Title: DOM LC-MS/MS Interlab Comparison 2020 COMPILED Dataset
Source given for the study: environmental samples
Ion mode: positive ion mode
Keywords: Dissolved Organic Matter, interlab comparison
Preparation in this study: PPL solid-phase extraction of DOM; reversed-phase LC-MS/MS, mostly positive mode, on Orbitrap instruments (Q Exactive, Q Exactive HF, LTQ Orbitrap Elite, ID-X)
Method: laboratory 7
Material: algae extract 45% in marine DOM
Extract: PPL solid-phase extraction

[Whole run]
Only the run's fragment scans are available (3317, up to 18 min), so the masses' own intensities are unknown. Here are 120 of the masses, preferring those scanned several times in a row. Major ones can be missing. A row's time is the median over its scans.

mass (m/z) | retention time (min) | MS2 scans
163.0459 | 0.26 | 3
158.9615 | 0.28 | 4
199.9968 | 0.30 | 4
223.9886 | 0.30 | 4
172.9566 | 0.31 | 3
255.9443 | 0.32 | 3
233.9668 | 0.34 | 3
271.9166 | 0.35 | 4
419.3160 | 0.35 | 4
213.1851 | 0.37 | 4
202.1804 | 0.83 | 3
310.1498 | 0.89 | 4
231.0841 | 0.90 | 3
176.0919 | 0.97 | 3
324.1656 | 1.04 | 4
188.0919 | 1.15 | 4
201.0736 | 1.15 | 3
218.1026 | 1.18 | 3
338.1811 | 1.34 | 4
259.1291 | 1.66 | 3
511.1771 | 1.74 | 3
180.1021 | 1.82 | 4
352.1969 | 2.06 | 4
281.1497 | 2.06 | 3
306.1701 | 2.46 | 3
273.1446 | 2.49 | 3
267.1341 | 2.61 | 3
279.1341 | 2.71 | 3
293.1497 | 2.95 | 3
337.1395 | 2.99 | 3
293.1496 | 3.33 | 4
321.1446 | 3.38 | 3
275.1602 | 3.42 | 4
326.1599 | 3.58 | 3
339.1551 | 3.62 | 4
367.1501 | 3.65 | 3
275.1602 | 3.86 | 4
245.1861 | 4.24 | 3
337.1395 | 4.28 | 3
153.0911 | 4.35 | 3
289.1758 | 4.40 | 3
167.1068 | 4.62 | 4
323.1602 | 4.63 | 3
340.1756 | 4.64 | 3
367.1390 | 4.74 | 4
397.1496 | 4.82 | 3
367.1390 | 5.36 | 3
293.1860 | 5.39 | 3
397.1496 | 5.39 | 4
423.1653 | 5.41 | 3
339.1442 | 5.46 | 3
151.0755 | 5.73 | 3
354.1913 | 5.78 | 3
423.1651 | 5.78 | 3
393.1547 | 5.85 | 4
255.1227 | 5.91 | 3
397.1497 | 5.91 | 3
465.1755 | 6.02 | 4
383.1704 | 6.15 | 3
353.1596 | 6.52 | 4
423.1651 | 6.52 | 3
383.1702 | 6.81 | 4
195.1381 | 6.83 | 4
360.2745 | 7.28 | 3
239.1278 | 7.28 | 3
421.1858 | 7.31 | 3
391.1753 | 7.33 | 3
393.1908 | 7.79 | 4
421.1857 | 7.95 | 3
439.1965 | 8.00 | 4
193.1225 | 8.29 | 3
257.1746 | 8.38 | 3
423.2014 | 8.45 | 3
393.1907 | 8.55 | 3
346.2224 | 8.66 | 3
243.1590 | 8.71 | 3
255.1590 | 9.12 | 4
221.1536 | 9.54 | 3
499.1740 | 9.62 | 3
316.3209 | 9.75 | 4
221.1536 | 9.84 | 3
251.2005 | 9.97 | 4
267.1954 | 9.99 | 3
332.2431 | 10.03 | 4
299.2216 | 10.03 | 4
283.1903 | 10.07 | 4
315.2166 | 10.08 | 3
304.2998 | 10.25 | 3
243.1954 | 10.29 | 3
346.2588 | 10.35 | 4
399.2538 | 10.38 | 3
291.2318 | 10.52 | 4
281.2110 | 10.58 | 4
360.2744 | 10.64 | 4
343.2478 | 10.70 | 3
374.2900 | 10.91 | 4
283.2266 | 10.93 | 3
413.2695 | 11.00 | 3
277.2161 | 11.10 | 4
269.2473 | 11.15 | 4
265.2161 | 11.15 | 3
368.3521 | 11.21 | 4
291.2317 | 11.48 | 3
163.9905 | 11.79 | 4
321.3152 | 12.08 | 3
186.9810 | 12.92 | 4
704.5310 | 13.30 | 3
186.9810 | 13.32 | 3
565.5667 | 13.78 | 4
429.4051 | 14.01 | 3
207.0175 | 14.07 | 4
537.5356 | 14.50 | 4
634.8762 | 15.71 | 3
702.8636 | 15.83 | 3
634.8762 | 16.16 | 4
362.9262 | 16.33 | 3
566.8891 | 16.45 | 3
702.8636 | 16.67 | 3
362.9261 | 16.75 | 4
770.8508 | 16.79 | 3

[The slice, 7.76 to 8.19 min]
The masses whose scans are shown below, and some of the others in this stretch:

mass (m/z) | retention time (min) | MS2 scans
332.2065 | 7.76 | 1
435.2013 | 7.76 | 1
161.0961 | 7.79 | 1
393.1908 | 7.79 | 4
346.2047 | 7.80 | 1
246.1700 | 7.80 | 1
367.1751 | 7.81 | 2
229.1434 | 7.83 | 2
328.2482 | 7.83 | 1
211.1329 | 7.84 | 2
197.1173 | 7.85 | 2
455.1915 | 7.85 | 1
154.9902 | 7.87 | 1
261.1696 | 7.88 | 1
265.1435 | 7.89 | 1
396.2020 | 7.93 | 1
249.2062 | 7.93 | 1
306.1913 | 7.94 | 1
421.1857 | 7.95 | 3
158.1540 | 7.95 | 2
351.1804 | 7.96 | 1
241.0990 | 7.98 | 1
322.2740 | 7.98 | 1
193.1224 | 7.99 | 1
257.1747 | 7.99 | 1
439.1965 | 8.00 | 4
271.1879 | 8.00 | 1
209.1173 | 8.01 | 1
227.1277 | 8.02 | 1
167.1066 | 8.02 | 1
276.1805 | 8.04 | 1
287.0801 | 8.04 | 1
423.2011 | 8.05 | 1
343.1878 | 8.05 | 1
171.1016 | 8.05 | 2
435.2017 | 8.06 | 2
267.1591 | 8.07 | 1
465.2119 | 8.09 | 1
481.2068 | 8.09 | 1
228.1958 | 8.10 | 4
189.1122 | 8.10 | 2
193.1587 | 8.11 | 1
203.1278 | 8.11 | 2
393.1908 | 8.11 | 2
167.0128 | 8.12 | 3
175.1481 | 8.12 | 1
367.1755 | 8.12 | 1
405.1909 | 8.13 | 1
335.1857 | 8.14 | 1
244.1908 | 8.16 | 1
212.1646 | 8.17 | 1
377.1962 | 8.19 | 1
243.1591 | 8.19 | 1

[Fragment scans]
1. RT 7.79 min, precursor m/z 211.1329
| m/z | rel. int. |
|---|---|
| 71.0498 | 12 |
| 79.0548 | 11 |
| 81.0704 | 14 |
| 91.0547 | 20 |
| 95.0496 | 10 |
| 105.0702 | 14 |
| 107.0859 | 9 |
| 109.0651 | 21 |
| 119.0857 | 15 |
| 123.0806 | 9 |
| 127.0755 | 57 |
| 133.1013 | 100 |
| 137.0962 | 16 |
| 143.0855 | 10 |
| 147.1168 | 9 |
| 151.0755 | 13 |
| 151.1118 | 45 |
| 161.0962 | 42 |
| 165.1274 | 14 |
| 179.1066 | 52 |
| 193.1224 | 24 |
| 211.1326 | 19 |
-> Ion formula C12H19O3+; adduct and structure open. Confidence 1.00.
Peak formulas, by exact mass: 71.0498 = C4H7O+; 79.0548 = C6H7+; 81.0704 = C6H9+; 91.0547 = C7H7+; 95.0496 = C6H7O+; 105.0702 = C8H9+; 107.0859 = C8H11+; 109.0651 = C7H9O+; 119.0857 = C9H11+; 123.0806 = C8H11O+; 127.0755 = C7H11O2+; 133.1013 = C10H13+; 137.0962 = C9H13O+; 143.0855 = C11H11+; 147.1168 = C11H15+; 151.0755 = C9H11O2+; 151.1118 = C10H15O+; 161.0962 = C11H13O+; 165.1274 = C11H17O+; 179.1066 = C11H15O2+; 193.1224 = C12H17O2+; 211.1326 = C12H19O3+ precursor

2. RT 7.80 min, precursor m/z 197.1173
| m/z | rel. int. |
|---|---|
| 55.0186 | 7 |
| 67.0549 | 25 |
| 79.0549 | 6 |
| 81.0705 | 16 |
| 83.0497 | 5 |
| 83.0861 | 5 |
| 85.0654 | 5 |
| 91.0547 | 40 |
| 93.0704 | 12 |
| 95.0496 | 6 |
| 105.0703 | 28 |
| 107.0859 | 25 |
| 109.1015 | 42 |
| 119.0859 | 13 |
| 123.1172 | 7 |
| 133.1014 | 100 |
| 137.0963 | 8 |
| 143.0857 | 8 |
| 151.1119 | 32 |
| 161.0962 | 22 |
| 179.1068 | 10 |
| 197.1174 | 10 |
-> Ion formula C11H17O3+; adduct and structure open. Confidence 1.00.
Peak formulas, by exact mass: 55.0186 = C3H3O+; 67.0549 = C5H7+; 79.0549 = C6H7+; 81.0705 = C6H9+; 83.0497 = C5H7O+; 83.0861 = C6H11+; 85.0654 = C5H9O+; 91.0547 = C7H7+; 93.0704 = C7H9+; 95.0496 = C6H7O+; 105.0703 = C8H9+; 107.0859 = C8H11+; 109.1015 = C8H13+; 119.0859 = C9H11+; 123.1172 = C9H15+; 133.1014 = C10H13+; 137.0963 = C9H13O+; 143.0857 = C11H11+; 151.1119 = C10H15O+; 161.0962 = C11H13O+; 179.1068 = C11H15O2+; 197.1174 = C11H17O3+ precursor
Chance of each structure for C11H16O3 [M+H]+: Loliolide, CC1(C)CC(O)CC2(C)OC(=O)C=C12, p=0.14; 1-oxacyclododec-9-ene-2,12-dione, O=C1CC=CCCCCCCC(=O)O1, p=0.04; not listed, p=0.82

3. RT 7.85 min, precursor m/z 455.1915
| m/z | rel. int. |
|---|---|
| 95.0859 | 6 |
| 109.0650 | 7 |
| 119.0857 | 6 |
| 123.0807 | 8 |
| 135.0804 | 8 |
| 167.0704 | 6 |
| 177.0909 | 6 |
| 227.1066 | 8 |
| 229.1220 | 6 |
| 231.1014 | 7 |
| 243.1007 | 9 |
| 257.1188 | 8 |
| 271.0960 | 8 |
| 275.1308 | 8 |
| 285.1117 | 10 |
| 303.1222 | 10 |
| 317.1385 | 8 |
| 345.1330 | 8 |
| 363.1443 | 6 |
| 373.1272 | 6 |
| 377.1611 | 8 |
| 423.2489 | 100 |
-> Ion formula probably C22H31O10+. Some main peaks are unassigned, so the spectrum may be mixed.

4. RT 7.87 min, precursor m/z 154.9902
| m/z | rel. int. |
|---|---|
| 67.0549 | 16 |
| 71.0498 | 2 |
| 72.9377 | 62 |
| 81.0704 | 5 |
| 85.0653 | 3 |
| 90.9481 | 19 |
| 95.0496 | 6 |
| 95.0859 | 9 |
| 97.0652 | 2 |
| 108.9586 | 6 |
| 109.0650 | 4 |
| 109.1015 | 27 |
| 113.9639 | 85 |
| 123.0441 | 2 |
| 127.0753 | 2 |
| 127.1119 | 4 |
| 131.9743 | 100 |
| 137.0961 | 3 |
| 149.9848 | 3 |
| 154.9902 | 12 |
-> Likely iron adduct ion: FeC4H7N2O+. Confidence 0.95.

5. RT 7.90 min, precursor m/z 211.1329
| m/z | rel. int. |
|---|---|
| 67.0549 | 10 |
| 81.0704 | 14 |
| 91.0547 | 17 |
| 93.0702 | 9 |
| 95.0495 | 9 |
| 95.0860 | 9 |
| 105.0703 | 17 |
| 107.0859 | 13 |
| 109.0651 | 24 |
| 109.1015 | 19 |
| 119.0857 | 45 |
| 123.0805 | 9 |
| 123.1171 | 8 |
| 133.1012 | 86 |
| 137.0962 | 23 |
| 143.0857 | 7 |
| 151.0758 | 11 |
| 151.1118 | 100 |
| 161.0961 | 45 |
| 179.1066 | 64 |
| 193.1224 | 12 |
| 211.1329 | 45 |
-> Ion formula C12H19O3+; adduct and structure open. Confidence 1.00.
Peak formulas, by exact mass: 67.0549 = C5H7+; 81.0704 = C6H9+; 91.0547 = C7H7+; 93.0702 = C7H9+; 95.0495 = C6H7O+; 95.0860 = C7H11+; 105.0703 = C8H9+; 107.0859 = C8H11+; 109.0651 = C7H9O+; 109.1015 = C8H13+; 119.0857 = C9H11+; 123.0805 = C8H11O+; 123.1171 = C9H15+; 133.1012 = C10H13+; 137.0962 = C9H13O+; 143.0857 = C11H11+; 151.0758 = C9H11O2+; 151.1118 = C10H15O+; 161.0961 = C11H13O+; 179.1066 = C11H15O2+; 193.1224 = C12H17O2+; 211.1329 = C12H19O3+ precursor

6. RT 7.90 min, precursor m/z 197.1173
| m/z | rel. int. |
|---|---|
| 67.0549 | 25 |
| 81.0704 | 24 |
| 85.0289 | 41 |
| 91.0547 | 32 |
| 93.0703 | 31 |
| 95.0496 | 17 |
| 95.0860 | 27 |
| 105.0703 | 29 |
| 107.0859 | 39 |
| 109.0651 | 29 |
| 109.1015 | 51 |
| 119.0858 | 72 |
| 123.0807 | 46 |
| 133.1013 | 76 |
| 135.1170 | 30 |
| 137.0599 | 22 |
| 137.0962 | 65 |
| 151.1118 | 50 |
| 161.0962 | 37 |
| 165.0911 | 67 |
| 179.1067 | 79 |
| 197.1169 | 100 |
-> Ion formula C11H17O3+; adduct and structure open. Confidence 1.00.
Peak formulas, by exact mass: 67.0549 = C5H7+; 81.0704 = C6H9+; 85.0289 = C4H5O2+; 91.0547 = C7H7+; 93.0703 = C7H9+; 95.0496 = C6H7O+; 95.0860 = C7H11+; 105.0703 = C8H9+; 107.0859 = C8H11+; 109.0651 = C7H9O+; 109.1015 = C8H13+; 119.0858 = C9H11+; 123.0807 = C8H11O+; 133.1013 = C10H13+; 135.1170 = C10H15+; 137.0599 = C8H9O2+; 137.0962 = C9H13O+; 151.1118 = C10H15O+; 161.0962 = C11H13O+; 165.0911 = C10H13O2+; 179.1067 = C11H15O2+; 197.1169 = C11H17O3+ precursor

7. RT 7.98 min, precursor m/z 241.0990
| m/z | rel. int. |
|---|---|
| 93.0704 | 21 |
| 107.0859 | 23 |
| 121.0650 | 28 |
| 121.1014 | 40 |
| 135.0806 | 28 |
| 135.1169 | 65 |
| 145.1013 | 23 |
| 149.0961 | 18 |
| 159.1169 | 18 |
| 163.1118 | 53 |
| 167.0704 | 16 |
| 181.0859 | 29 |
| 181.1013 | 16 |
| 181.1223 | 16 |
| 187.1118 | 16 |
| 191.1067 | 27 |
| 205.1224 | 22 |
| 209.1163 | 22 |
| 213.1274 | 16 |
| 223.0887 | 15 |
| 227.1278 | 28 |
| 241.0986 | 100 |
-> Ion formula C13H18ClO2+; adduct and structure open. Confidence 0.99.
Peak formulas, by exact mass: 93.0704 = C7H9+; 107.0859 = C8H11+; 121.0650 = C8H9O+; 121.1014 = C9H13+; 135.0806 = C9H11O+; 135.1169 = C10H15+; 145.1013 = C11H13+; 149.0961 = C10H13O+; 159.1169 = C12H15+; 163.1118 = C11H15O+; 181.1223 = C11H17O2+; 187.1118 = C13H15O+; 191.1067 = C12H15O2+; 205.1224 = C13H17O2+; 223.0887 = C13H16ClO+; 241.0986 = C13H18ClO2+ precursor

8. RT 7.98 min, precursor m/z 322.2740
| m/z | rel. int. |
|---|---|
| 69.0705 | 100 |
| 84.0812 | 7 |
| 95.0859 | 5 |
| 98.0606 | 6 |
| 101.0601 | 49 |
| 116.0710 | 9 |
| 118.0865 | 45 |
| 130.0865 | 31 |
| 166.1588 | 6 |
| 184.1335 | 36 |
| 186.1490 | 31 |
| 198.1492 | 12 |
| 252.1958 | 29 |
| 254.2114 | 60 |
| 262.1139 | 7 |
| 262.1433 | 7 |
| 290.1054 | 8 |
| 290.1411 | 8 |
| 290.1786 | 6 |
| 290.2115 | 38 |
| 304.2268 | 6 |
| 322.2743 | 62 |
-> Ion formula C20H36NO2+; adduct and structure open. Confidence 0.99.
Peak formulas, by exact mass: 69.0705 = C5H9+; 84.0812 = C5H10N+; 95.0859 = C7H11+; 98.0606 = C5H8NO+; 101.0601 = C5H9O2+; 116.0710 = C5H10NO2+; 118.0865 = C5H12NO2+; 130.0865 = C6H12NO2+; 166.1588 = C11H20N+; 184.1335 = C10H18NO2+; 186.1490 = C10H20NO2+; 198.1492 = C11H20NO2+; 252.1958 = C15H26NO2+; 254.2114 = C15H28NO2+; 322.2743 = C20H36NO2+ precursor

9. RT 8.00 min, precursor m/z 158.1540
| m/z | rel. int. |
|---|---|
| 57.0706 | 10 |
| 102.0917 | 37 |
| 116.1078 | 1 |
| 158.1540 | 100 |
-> Likely formula C9H19NO ([M+H]+, ion C9H20NO+). Confidence 0.98.
Peak formulas, by exact mass: 57.0706 = C4H9+; 102.0917 = C5H12NO+; 158.1540 = C9H20NO+ precursor

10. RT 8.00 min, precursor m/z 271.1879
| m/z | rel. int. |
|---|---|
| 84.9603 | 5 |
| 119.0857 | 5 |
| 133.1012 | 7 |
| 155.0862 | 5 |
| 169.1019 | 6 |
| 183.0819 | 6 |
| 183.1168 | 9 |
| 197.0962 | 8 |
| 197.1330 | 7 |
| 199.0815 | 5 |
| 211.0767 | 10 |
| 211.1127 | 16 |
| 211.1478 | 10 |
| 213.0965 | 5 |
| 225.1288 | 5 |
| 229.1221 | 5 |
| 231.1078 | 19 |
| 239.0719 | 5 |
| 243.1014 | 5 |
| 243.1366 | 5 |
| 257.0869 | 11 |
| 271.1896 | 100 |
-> Ion formula C13H28NaO4+; adduct and structure open. This ion alone may not settle the call.

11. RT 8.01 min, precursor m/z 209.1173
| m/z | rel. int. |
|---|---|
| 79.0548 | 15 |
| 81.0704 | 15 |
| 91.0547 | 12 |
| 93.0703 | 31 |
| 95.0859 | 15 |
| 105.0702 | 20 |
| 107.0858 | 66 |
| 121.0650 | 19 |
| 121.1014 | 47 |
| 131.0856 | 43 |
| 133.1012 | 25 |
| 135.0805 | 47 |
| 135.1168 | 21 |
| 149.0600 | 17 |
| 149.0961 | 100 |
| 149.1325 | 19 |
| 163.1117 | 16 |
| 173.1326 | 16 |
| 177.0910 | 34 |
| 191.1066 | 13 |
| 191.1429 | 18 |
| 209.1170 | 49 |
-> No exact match. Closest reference: Dihydrojasmonic Acid, CCCCCC1C(=O)CCC1CC(=O)O ([M+H-2H2O]+ 177.1274), shifted by +31.9898 (+O2). Ion formula C12H17O3+. The scaffold is a hypothesis.
Peak formulas, by exact mass: 79.0548 = C6H7+; 81.0704 = C6H9+; 91.0547 = C7H7+; 93.0703 = C7H9+; 95.0859 = C7H11+; 105.0702 = C8H9+; 107.0858 = C8H11+; 121.0650 = C8H9O+; 121.1014 = C9H13+; 131.0856 = C10H11+; 133.1012 = C10H13+; 135.0805 = C9H11O+; 135.1168 = C10H15+; 149.0600 = C9H9O2+; 149.0961 = C10H13O+; 191.1066 = C12H15O2+; 209.1170 = C12H17O3+ precursor

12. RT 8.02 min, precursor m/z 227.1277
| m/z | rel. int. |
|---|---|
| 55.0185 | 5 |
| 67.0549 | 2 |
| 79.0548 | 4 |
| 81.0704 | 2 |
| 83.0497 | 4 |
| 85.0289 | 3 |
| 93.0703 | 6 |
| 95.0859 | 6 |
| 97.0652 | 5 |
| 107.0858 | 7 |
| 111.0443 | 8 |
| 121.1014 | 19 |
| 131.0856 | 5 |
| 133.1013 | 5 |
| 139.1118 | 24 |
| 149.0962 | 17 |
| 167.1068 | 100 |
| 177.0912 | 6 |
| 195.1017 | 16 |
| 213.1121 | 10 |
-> Ion formula C12H19O4+; adduct and structure open. Confidence 1.00.
Peak formulas, by exact mass: 55.0185 = C3H3O+; 83.0497 = C5H7O+; 93.0703 = C7H9+; 95.0859 = C7H11+; 97.0652 = C6H9O+; 107.0858 = C8H11+; 111.0443 = C6H7O2+; 121.1014 = C9H13+; 131.0856 = C10H11+; 133.1013 = C10H13+; 139.1118 = C9H15O+; 149.0962 = C10H13O+; 167.1068 = C10H15O2+; 177.0912 = C11H13O2+; 195.1017 = C11H15O3+; 213.1121 = C11H17O4+

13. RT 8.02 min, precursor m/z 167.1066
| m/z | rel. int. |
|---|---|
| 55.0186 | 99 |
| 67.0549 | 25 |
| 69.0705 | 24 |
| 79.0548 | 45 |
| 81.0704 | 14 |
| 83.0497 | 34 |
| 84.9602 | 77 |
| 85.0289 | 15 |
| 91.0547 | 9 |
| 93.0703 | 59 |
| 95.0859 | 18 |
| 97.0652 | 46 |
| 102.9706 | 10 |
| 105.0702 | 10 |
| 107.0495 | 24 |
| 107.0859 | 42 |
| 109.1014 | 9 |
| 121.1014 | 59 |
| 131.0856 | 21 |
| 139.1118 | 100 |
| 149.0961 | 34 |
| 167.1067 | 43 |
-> Ion formula C10H15O2+; adduct and structure open. Confidence 1.00.
Peak formulas, by exact mass: 55.0186 = C3H3O+; 67.0549 = C5H7+; 69.0705 = C5H9+; 79.0548 = C6H7+; 81.0704 = C6H9+; 83.0497 = C5H7O+; 85.0289 = C4H5O2+; 91.0547 = C7H7+; 93.0703 = C7H9+; 95.0859 = C7H11+; 97.0652 = C6H9O+; 105.0702 = C8H9+; 107.0495 = C7H7O+; 107.0859 = C8H11+; 109.1014 = C8H13+; 121.1014 = C9H13+; 131.0856 = C10H11+; 139.1118 = C9H15O+; 149.0961 = C10H13O+; 167.1067 = C10H15O2+ precursor

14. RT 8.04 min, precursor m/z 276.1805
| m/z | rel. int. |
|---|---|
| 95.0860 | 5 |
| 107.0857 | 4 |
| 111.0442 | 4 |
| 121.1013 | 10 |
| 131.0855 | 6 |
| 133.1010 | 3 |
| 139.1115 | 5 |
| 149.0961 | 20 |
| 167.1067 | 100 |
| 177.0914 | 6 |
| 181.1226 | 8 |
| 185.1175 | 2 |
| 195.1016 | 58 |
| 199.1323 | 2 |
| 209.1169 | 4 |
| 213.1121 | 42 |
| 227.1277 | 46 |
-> Likely formula C13H22O5 ([M+NH4]+, ion C13H26NO5+). Confidence 1.00.
Peak formulas, by exact mass: 95.0860 = C7H11+; 107.0857 = C8H11+; 111.0442 = C6H7O2+; 121.1013 = C9H13+; 131.0855 = C10H11+; 139.1115 = C9H15O+; 149.0961 = C10H13O+; 167.1067 = C10H15O2+; 177.0914 = C11H13O2+; 181.1226 = C11H17O2+; 195.1016 = C11H15O3+; 213.1121 = C11H17O4+; 227.1277 = C12H19O4+
Chance of each structure for C13H22O5 [M+NH4]+: dimethyl 4-oxoundecanedioate, COC(=O)CCCCCCC(=O)CCC(=O)OC, p=0.43; dimethyl 6-oxoundecanedioate, COC(=O)CCCCC(=O)CCCCC(=O)OC, p=0.09; dimethyl 5-oxoundecanedioate, COC(=O)CCCCCC(=O)CCCC(=O)OC, p=0.06; dimethyl 2-(4-oxobutyl)heptanedioate, COC(=O)CCCCC(CCCC=O)C(=O)OC, p=0.06; not listed, p=0.36

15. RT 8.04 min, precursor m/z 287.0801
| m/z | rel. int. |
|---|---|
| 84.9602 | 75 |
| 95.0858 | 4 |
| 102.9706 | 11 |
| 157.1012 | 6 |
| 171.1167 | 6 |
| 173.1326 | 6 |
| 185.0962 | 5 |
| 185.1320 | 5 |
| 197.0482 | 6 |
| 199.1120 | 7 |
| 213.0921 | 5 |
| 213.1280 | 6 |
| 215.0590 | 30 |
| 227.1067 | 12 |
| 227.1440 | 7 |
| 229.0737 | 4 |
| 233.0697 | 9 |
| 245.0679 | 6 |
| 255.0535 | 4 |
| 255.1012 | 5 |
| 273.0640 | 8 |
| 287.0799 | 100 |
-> Fragments with one fitting formula: 95.0858 C7H11+. No formula scored well. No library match.

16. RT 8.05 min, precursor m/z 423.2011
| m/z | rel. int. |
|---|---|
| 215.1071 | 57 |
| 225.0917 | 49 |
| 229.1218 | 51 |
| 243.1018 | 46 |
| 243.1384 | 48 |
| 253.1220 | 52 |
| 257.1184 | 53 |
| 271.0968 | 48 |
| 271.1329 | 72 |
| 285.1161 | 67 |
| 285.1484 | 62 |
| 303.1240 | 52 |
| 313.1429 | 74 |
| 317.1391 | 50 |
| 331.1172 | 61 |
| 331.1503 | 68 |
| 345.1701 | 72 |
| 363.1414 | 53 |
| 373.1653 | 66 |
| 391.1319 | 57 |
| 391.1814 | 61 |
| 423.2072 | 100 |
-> Likely formula C22H30O8 ([M+H]+, ion C22H31O8+). Confidence 0.86.
Peak formulas, by exact mass: 215.1071 = C14H15O2+; 225.0917 = C15H13O2+; 243.1018 = C15H15O3+; 243.1384 = C16H19O2+; 257.1184 = C16H17O3+; 271.1329 = C17H19O3+; 285.1484 = C18H21O3+; 303.1240 = C17H19O5+; 317.1391 = C18H21O5+; 345.1701 = C20H25O5+; 373.1653 = C21H25O6+; 423.2072 = C22H31O8+ precursor

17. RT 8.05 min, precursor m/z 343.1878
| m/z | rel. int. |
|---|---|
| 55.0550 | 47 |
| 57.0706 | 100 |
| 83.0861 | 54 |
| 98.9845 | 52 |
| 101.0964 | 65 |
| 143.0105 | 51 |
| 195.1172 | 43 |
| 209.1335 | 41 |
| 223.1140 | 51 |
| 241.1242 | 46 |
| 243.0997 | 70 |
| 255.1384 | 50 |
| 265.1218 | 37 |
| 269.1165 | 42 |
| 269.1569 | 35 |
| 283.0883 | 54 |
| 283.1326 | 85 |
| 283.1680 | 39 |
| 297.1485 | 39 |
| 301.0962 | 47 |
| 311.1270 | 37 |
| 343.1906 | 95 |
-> [M+H]+ of C14H31O7P; a weak lead is bis(2-butoxyethyl) 2-hydroxyethyl phosphate, CCCCOCCOP(=O)(OCCO)OCCOCCCC or something close to it. Confidence 0.50.
Peak formulas, by exact mass: 55.0550 = C4H7+; 57.0706 = C4H9+; 83.0861 = C6H11+; 98.9845 = H4O4P+; 101.0964 = C6H13O+; 143.0105 = C2H8O5P+; 243.0997 = C8H20O6P+; 269.1165 = C10H22O6P+; 283.1680 = C12H28O5P+; 343.1906 = C14H32O7P+ precursor
Chance of each structure for C14H31O7P [M+H]+: bis(2-butoxyethyl) 2-hydroxyethyl phosphate, CCCCOCCOP(=O)(OCCO)OCCOCCCC, p=0.14; not listed, p=0.86

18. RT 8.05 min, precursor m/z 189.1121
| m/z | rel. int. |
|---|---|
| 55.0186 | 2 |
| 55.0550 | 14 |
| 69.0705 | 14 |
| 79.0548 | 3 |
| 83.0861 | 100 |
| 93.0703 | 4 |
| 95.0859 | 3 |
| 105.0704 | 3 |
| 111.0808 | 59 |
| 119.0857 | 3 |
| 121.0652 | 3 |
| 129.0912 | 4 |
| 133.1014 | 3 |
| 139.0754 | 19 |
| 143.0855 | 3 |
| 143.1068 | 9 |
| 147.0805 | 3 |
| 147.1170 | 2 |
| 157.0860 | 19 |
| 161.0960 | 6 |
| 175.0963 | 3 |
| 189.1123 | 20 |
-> Ion formula C9H17O4+; adduct and structure open. Confidence 1.00.
Peak formulas, by exact mass: 55.0550 = C4H7+; 69.0705 = C5H9+; 83.0861 = C6H11+; 111.0808 = C7H11O+; 129.0912 = C7H13O2+; 139.0754 = C8H11O2+; 143.1068 = C8H15O2+; 157.0860 = C8H13O3+; 189.1123 = C9H17O4+ precursor

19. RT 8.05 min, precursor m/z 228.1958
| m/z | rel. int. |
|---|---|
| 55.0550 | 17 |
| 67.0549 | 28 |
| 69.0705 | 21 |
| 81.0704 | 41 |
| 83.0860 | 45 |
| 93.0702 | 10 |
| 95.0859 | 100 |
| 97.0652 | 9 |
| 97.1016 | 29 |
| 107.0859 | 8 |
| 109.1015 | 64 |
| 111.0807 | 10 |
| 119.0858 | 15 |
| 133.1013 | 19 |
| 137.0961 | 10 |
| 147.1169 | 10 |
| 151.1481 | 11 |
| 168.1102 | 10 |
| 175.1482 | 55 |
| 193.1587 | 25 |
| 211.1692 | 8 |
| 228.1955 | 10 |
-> Ion formula C13H26NO2+; adduct and structure open. Confidence 1.00. Class: Fatty Acyls.
Peak formulas, by exact mass: 55.0550 = C4H7+; 67.0549 = C5H7+; 69.0705 = C5H9+; 81.0704 = C6H9+; 83.0860 = C6H11+; 93.0702 = C7H9+; 95.0859 = C7H11+; 97.0652 = C6H9O+; 97.1016 = C7H13+; 107.0859 = C8H11+; 109.1015 = C8H13+; 111.0807 = C7H11O+; 119.0858 = C9H11+; 133.1013 = C10H13+; 147.1169 = C11H15+; 151.1481 = C11H19+; 175.1482 = C13H19+; 193.1587 = C13H21O+; 211.1692 = C13H23O2+; 228.1955 = C13H26NO2+ precursor

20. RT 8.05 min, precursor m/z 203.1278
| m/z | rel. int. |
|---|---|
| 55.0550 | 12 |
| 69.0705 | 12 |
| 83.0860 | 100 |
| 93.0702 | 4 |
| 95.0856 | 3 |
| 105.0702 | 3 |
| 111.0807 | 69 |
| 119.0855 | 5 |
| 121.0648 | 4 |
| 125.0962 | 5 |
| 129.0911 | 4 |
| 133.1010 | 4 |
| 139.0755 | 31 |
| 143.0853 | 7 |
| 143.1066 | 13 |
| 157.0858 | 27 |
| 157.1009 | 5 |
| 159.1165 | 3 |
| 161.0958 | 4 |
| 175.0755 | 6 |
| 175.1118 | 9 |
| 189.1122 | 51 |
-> Likely formula C10H18O4 ([M+H]+, ion C10H19O4+). Confidence 0.97. Class: Fatty Acyls.
Peak formulas, by exact mass: 55.0550 = C4H7+; 69.0705 = C5H9+; 83.0860 = C6H11+; 93.0702 = C7H9+; 111.0807 = C7H11O+; 119.0855 = C9H11+; 125.0962 = C8H13O+; 129.0911 = C7H13O2+; 139.0755 = C8H11O2+; 143.1066 = C8H15O2+; 157.0858 = C8H13O3+; 189.1122 = C9H17O4+
Chance of each structure for C10H18O4 [M+H]+: 8-ethoxy-8-oxooctanoic acid, CCOC(=O)CCCCCCC(=O)O, p=0.18; Dimethyl suberate, COC(=O)CCCCCCC(=O)OC, p=0.13; Sebacic acid, O=C(O)CCCCCCCCC(=O)O, p=0.09; COC(=O)CCCCCCCC(=O)O, p=0.08; not listed, p=0.52

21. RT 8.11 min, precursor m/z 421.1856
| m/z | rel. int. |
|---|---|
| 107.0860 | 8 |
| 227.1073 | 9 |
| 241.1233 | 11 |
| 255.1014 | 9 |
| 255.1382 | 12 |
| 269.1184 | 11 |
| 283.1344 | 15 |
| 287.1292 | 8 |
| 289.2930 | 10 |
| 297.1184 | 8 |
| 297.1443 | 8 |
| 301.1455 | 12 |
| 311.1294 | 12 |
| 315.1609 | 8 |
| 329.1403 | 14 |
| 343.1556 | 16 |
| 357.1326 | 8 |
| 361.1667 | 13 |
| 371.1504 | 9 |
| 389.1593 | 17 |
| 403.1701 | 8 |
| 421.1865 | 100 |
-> Likely formula C22H28O8 ([M+H]+, ion C22H29O8+). Confidence 0.84.
Peak formulas, by exact mass: 107.0860 = C8H11+; 227.1073 = C15H15O2+; 241.1233 = C16H17O2+; 255.1014 = C16H15O3+; 255.1382 = C17H19O2+; 269.1184 = C17H17O3+; 283.1344 = C18H19O3+; 287.1292 = C17H19O4+; 311.1294 = C19H19O4+; 315.1609 = C19H23O4+; 343.1556 = C20H23O5+; 361.1667 = C20H25O6+; 371.1504 = C21H23O6+; 421.1865 = C22H29O8+ precursor

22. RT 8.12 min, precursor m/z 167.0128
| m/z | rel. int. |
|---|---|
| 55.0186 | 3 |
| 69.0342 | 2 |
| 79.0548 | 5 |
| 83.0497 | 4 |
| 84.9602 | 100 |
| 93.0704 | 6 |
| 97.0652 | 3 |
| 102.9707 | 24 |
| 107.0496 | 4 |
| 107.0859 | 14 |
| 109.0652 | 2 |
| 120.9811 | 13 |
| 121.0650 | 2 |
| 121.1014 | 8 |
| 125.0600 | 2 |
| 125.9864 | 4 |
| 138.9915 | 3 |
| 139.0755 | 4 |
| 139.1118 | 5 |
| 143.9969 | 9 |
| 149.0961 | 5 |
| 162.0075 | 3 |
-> Likely inorganic or metal-containing ion. Confidence 0.80.

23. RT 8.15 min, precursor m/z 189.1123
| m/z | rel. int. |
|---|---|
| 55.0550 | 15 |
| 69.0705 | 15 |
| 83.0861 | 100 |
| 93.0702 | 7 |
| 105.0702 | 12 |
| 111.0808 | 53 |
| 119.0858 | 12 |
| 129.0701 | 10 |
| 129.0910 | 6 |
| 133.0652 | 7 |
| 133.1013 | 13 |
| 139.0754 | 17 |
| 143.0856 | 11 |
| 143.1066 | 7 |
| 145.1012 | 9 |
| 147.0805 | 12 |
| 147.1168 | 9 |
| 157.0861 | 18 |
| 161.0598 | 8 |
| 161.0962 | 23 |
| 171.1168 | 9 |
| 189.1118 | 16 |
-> Likely formula C9H16O4 ([M+H]+, ion C9H17O4+). Confidence 0.98.
Peak formulas, by exact mass: 55.0550 = C4H7+; 69.0705 = C5H9+; 83.0861 = C6H11+; 93.0702 = C7H9+; 105.0702 = C8H9+; 111.0808 = C7H11O+; 129.0910 = C7H13O2+; 139.0754 = C8H11O2+; 143.1066 = C8H15O2+; 157.0861 = C8H13O3+; 189.1118 = C9H17O4+ precursor
Chance of each structure for C9H16O4 [M+H]+: Suberic acid monomethyl ester, COC(=O)CCCCCCC(=O)O, p=0.08; Azelaic acid, O=C(O)CCCCCCCC(=O)O, p=0.04; not listed, p=0.88

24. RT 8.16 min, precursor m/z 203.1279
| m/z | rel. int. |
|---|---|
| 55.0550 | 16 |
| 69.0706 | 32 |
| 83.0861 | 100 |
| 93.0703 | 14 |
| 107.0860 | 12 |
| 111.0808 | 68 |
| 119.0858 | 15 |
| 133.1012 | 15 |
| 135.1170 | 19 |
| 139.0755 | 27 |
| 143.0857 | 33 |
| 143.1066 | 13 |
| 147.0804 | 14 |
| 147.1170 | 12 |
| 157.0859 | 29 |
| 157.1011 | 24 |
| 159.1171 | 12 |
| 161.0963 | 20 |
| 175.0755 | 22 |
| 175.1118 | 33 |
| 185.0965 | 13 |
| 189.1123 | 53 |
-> Tentatively COC(=O)CCCCCCCC(=O)O (C10H18O4, [M+H]+). A better scan would help confirm this. Confidence 0.57.
Peak formulas, by exact mass: 55.0550 = C4H7+; 69.0706 = C5H9+; 83.0861 = C6H11+; 93.0703 = C7H9+; 107.0860 = C8H11+; 111.0808 = C7H11O+; 119.0858 = C9H11+; 139.0755 = C8H11O2+; 143.1066 = C8H15O2+; 157.0859 = C8H13O3+; 189.1123 = C9H17O4+
Chance of each structure for C10H18O4 [M+H]+: COC(=O)CCCCCCCC(=O)O, p=0.57; Sebacic acid, O=C(O)CCCCCCCCC(=O)O, p=0.08; not listed, p=0.35

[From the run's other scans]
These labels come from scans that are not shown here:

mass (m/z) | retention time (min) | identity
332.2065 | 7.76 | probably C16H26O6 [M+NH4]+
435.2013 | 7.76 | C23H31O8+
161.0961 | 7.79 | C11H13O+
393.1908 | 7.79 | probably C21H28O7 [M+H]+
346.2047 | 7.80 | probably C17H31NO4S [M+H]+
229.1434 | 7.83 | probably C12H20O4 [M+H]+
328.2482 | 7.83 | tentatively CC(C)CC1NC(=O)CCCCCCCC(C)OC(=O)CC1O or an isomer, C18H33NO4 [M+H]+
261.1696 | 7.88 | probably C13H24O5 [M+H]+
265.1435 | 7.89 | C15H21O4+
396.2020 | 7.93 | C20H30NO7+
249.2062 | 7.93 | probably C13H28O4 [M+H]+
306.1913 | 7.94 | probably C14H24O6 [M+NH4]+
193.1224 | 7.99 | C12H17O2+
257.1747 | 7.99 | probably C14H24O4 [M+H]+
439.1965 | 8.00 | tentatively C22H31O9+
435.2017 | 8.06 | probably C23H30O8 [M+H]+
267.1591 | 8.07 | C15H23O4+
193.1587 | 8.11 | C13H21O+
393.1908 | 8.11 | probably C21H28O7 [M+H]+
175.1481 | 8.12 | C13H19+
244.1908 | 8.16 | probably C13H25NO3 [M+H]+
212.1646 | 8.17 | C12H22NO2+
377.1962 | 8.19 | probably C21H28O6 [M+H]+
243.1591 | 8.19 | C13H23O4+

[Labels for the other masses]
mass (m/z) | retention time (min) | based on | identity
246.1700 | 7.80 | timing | probably [M+NH4]+ of the molecule that gives 229.1434 (C12H20O4)
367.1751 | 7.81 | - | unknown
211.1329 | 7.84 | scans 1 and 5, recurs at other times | C12H19O3+ (perhaps background, or a peak's tail)
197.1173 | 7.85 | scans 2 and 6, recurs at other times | C11H17O3+ (perhaps background, or a peak's tail)
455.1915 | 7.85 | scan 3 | tentatively C22H31O10+ (the spectrum may be mixed)
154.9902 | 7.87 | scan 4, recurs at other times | probably an iron adduct ion (perhaps background, or a peak's tail)
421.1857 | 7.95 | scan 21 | probably C22H28O8 [M+H]+
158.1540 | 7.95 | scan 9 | probably C9H19NO [M+H]+
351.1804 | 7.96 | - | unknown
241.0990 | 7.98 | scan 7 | C13H18ClO2+
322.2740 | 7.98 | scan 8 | C20H36NO2+
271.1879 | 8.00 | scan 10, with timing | probably [M+Na]+ of the molecule that gives 249.2062 (C13H28O4)
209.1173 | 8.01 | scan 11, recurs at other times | C12H17O3+ (perhaps background, or a peak's tail)
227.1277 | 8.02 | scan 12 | C12H19O4+
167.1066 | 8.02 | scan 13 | C10H15O2+
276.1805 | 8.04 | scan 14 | probably C13H22O5 [M+NH4]+
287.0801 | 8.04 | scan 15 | unknown
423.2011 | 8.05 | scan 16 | probably C22H30O8 [M+H]+
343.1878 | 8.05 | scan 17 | tentatively bis(2-butoxyethyl) 2-hydroxyethyl phosphate or an isomer, C14H31O7P [M+H]+, usually a lab contaminant
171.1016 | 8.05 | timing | probably [M+H-H2O]+ of the molecule that gives 189.1122 (C9H16O4)
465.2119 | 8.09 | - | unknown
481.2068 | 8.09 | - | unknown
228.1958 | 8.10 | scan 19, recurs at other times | C13H26NO2+ (perhaps background, or a peak's tail)
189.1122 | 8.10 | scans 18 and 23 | probably C9H16O4 [M+H]+
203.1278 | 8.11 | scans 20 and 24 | tentatively COC(=O)CCCCCCCC(=O)O, C10H18O4 [M+H]+
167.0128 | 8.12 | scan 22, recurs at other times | probably an inorganic or metal-containing ion (perhaps background, or a peak's tail)
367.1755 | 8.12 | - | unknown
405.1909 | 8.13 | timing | probably [M+H-H2O]+ of the molecule that gives 423.2011 (C22H30O8)
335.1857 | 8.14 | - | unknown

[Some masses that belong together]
- At 7.83 min, 2 masses probably come from one molecule, C12H20O4: 229.1434 [M+H]+ and 246.1700 [M+NH4]+.
- At 7.93 min, 2 masses probably come from one molecule, C13H28O4: 249.2062 [M+H]+ and 271.1879 [M+Na]+.
- At 8.05 min, 2 masses probably come from one molecule, C22H30O8: 423.2011 [M+H]+ and 405.1909 [M+H-H2O]+.
- At 8.10 min, 2 masses probably come from one molecule, C9H16O4: 189.1122 [M+H]+ and 171.1016 [M+H-H2O]+.